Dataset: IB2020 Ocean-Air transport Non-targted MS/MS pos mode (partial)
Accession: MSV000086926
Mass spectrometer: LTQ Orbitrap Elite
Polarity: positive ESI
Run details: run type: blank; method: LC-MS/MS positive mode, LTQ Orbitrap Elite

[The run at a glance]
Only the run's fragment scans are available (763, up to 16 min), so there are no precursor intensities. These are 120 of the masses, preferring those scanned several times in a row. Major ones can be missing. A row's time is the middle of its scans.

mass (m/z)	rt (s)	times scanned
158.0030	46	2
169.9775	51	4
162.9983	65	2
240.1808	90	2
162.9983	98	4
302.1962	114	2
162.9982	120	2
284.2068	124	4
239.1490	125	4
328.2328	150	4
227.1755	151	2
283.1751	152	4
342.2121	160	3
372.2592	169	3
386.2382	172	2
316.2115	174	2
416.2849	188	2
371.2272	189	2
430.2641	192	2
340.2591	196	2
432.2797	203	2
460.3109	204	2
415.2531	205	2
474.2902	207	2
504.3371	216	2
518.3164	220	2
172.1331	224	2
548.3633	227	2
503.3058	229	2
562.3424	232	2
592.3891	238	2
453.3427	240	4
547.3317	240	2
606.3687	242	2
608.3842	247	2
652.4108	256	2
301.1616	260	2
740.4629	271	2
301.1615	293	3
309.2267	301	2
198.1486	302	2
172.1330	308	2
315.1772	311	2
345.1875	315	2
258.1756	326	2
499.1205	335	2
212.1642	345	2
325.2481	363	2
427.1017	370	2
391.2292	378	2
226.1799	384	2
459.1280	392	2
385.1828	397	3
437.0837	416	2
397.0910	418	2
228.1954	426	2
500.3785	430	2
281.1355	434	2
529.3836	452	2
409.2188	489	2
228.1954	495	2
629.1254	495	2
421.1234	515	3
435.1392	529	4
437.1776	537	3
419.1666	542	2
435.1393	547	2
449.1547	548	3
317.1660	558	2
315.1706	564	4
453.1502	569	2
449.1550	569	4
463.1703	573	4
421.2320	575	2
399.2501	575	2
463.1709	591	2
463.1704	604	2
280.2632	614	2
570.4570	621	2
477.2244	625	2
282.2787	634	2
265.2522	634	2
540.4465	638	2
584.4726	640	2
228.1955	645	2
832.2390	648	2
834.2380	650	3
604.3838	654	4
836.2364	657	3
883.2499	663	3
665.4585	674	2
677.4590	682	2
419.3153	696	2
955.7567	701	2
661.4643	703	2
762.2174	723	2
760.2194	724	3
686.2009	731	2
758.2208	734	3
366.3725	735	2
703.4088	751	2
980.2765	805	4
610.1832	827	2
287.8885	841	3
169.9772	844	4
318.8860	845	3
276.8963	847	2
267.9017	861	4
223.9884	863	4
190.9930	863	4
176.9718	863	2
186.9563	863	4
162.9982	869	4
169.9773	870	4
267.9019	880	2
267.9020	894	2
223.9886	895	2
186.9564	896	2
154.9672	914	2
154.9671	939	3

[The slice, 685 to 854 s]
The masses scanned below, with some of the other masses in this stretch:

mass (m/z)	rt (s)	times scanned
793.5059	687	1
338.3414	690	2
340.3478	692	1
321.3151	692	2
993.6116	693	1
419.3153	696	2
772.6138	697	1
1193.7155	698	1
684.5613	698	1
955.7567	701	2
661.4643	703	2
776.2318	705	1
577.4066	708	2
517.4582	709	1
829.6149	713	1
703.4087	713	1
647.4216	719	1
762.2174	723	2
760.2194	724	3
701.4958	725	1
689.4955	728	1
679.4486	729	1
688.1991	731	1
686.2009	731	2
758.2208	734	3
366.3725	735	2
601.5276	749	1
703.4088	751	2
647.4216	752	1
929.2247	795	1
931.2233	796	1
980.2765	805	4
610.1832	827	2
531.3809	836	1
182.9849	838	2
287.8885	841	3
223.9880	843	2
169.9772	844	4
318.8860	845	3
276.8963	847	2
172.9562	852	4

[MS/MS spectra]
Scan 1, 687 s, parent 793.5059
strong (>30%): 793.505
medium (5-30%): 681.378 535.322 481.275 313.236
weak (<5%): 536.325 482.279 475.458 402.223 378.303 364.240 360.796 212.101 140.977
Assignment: Best ion formula, uncertain: C42H74NaO12+. (p = 0.58).
Possible structures for C42H74O12 [M+Na]+ (probability):
- CCCCC(CC)COC(=O)CCCCC(=O)OCC(C)COC(=O)CCCCC(=O)OCC(C)COC(=O)CCCCC(=O)OCC(CC)CCCC (in silico) 0.11
- not listed 0.89
Peaks:
- m/z 793.505 precursor
- m/z 681.378 C34H58NaO12+
- m/z 535.322 C28H48NaO8+
- m/z 481.275 C24H42NaO8+
- m/z 313.236 C18H33O4+

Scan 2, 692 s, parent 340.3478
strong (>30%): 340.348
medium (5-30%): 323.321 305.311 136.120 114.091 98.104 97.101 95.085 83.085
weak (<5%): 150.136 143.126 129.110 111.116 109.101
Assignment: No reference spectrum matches. Formula: undetermined. Mass differences fit NH3 to 323.321, H2O + NH3 to 305.311. Small ions: 114.091 C6H12NO+, 111.116 C8H15+, 109.101 C8H13+, 97.101 C7H13+, 95.085 C7H11+, 83.085 C6H11+.

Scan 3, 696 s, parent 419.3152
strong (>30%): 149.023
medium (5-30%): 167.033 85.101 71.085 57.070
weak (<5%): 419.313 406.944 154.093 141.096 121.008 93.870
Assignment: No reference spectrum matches. Ranked ion formulas (unconfirmed): C26H43O4+, score 0.85. If right, neutral C26H42O4, [M+H]+. If C26H43O4+: fragment formulas: 167.033 C8H7O4+, 149.023 C8H5O3+, 85.101 C6H13+, 71.085 C5H11+, 57.070 C4H9+.

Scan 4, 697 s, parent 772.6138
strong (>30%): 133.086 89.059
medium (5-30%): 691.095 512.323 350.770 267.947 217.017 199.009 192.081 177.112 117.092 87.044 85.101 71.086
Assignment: [M+NH4]+ of C40H82O12; a weak lead is CCCCCCCCCCCCCCCCCCOCCOCCOCCOCCOCCOCCOCCOCCOCCOCCOCCO or something close to it. (p = 0.52).
Peaks:
- m/z 177.112 C8H17O4+
- m/z 133.086 C6H13O3+
- m/z 117.092 C6H13O2+
- m/z 89.059 C4H9O2+
- m/z 87.044 C4H7O2+
- m/z 85.101 C6H13+
- m/z 71.086 C5H11+

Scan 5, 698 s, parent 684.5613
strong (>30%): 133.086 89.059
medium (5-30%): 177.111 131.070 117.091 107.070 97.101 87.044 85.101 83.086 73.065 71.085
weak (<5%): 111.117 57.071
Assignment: [M+NH4]+ of C36H74O10; a weak lead is CCCCCCCCCCCCCCCCCCOCCOCCOCCOCCOCCOCCOCCOCCOCCO or something close to it. (p = 0.54). Likely class: Organooxygen compounds.
Peaks:
- m/z 131.070 C6H11O3+
- m/z 117.091 C6H13O2+
- m/z 111.117 C8H15+
- m/z 107.070 C4H11O3+
- m/z 97.101 C7H13+
- m/z 87.044 C4H7O2+
- m/z 85.101 C6H13+
- m/z 83.086 C6H11+
- m/z 73.065 C4H9O+
- m/z 71.085 C5H11+
- m/z 57.071 C4H9+

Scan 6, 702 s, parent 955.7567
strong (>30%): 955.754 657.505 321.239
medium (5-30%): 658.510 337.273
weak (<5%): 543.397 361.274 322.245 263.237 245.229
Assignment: Best ion formula, uncertain: C57H104NaO9+.
Peaks:
- m/z 955.754 precursor
- m/z 337.273 C21H37O3+
- m/z 321.239 C18H34NaO3+

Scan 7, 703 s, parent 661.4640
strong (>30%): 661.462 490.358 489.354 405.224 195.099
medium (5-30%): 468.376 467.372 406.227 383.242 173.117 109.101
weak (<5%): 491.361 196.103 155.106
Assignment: Best ion formula, uncertain: C37H66NaO8+.
Peaks:
- m/z 661.462 precursor
- m/z 489.354 C28H50NaO5+
- m/z 467.372 C28H51O5+
- m/z 405.224 C21H34NaO6+
- m/z 383.242 C21H35O6+
- m/z 195.099 C9H16NaO3+
- m/z 173.117 C9H17O3+
- m/z 109.101 C8H13+

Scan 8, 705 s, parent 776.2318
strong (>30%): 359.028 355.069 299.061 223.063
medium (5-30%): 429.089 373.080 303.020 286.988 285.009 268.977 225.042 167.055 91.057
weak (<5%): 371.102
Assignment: Reads as siloxane background ion. (p = 0.95)

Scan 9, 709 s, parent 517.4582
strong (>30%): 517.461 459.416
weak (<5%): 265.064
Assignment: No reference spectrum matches. Ranked ion formulas (unconfirmed): C32H62NaO3+, score 0.10.

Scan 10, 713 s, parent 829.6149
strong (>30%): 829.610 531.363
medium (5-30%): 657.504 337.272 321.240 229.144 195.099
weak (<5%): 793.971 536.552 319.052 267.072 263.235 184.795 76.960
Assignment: Best ion formula, uncertain: C48H86NaO9+.
Peaks:
- m/z 829.610 precursor
- m/z 657.504 C39H70NaO6+
- m/z 531.363 C30H52NaO6+
- m/z 321.240 C18H34NaO3+
- m/z 195.099 C9H16NaO3+

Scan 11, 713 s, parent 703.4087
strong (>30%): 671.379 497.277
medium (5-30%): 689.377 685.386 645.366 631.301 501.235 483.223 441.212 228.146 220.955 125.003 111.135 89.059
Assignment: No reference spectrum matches. Formula: undetermined. Small ions: 89.059 C4H9O2+.

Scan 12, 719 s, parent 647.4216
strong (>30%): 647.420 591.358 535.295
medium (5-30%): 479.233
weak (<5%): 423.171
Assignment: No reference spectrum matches. Ranked ion formulas (unconfirmed): C30H63O14+, score 0.41. Mass differences fit C4H8 to 591.358.

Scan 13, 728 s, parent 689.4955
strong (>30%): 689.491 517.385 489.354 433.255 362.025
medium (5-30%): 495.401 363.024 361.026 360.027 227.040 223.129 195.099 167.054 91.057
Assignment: Ion formula C39H70NaO8+; adduct and structure open. This scan alone may not settle the call.

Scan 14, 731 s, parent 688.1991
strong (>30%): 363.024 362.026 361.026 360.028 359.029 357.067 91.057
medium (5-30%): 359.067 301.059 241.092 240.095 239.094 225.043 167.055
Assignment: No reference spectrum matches. Formula: undetermined.

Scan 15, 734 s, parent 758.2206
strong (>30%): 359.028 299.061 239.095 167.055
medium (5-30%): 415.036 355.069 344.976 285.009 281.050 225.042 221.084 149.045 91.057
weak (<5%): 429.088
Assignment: Reads as siloxane background ion. (p = 0.95)

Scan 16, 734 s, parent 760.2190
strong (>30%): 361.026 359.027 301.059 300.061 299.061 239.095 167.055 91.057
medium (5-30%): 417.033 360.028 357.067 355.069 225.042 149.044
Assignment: Reads as siloxane background ion. (p = 0.95)

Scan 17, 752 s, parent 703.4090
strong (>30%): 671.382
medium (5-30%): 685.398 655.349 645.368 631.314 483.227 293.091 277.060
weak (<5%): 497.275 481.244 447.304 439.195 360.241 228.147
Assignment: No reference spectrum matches. Formula: undetermined. Mass differences fit H2O to 685.398, CH4O to 671.382.

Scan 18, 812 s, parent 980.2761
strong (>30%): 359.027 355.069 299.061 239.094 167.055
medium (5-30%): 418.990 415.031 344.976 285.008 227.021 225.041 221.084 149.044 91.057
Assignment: Reads as siloxane background ion. (p = 0.95)

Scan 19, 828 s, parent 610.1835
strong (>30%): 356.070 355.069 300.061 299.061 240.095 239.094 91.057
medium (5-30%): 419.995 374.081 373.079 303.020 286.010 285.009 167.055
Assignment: Reads as siloxane background ion. (p = 0.95)

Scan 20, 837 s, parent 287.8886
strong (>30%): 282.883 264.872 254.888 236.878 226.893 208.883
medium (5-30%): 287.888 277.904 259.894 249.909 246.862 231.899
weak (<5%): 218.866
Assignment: Reads as inorganic or metal-containing ion. (p = 0.80)

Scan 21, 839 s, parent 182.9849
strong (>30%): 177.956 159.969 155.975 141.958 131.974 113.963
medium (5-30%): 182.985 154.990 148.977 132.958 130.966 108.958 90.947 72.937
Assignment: Reads as inorganic or metal-containing ion. (p = 0.80)

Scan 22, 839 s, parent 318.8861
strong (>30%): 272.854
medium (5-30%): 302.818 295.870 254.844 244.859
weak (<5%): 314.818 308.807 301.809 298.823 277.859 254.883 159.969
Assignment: Reads as inorganic or metal-containing ion. (p = 0.80)

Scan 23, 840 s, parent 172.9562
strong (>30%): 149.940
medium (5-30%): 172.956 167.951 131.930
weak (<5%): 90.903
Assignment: Reads as inorganic or metal-containing ion. (p = 0.80)

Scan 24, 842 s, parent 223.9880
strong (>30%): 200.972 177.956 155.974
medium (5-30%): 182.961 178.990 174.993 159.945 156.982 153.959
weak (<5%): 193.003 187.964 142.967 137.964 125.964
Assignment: Reads as inorganic or metal-containing ion. (p = 0.80)

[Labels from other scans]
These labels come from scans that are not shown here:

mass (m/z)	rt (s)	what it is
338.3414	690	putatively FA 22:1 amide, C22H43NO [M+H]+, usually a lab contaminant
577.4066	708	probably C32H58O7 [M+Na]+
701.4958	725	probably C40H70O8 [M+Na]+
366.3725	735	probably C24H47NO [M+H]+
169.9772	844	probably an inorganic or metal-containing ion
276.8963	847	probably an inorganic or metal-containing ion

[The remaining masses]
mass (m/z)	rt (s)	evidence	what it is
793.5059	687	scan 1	tentatively C42H74NaO12+
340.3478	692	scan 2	unknown
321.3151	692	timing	probably [M+H-NH3]+ of the molecule that gives 338.3414 (putatively FA 22:1 amide), usually a lab contaminant
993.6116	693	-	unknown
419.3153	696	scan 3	unknown
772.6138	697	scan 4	tentatively CCCCCCCCCCCCCCCCCCOCCOCCOCCOCCOCCOCCOCCOCCOCCOCCOCCO or an isomer, C40H82O12 [M+NH4]+, usually a lab contaminant
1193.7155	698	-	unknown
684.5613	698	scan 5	tentatively CCCCCCCCCCCCCCCCCCOCCOCCOCCOCCOCCOCCOCCOCCOCCO or an isomer, C36H74O10 [M+NH4]+, usually a lab contaminant
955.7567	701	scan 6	tentatively C57H104NaO9+
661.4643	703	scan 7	tentatively C37H66NaO8+
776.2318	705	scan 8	probably a siloxane background ion
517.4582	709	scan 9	unknown
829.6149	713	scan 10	tentatively C48H86NaO9+
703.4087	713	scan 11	unknown
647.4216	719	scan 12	unknown
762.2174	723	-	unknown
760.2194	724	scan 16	probably a siloxane background ion
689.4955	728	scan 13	probably C39H70NaO8+
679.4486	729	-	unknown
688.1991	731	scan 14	unknown
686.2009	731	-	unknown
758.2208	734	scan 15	probably a siloxane background ion
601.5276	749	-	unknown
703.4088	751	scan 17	unknown
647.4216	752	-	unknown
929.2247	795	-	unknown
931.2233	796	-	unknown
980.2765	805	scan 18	probably a siloxane background ion
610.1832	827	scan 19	probably a siloxane background ion
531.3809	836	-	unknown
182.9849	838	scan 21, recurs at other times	probably an inorganic or metal-containing ion (perhaps background, or a peak's tail)
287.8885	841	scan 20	probably an inorganic or metal-containing ion
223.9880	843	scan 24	probably an inorganic or metal-containing ion
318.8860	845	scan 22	probably an inorganic or metal-containing ion
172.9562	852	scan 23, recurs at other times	probably an inorganic or metal-containing ion (perhaps background, or a peak's tail)

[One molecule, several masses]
- At 690 s, 2 masses probably come from one molecule, putatively FA 22:1 amide (C22H43NO), usually a lab contaminant: 338.3414 [M+H]+ and 321.3151 [M+H-NH3]+.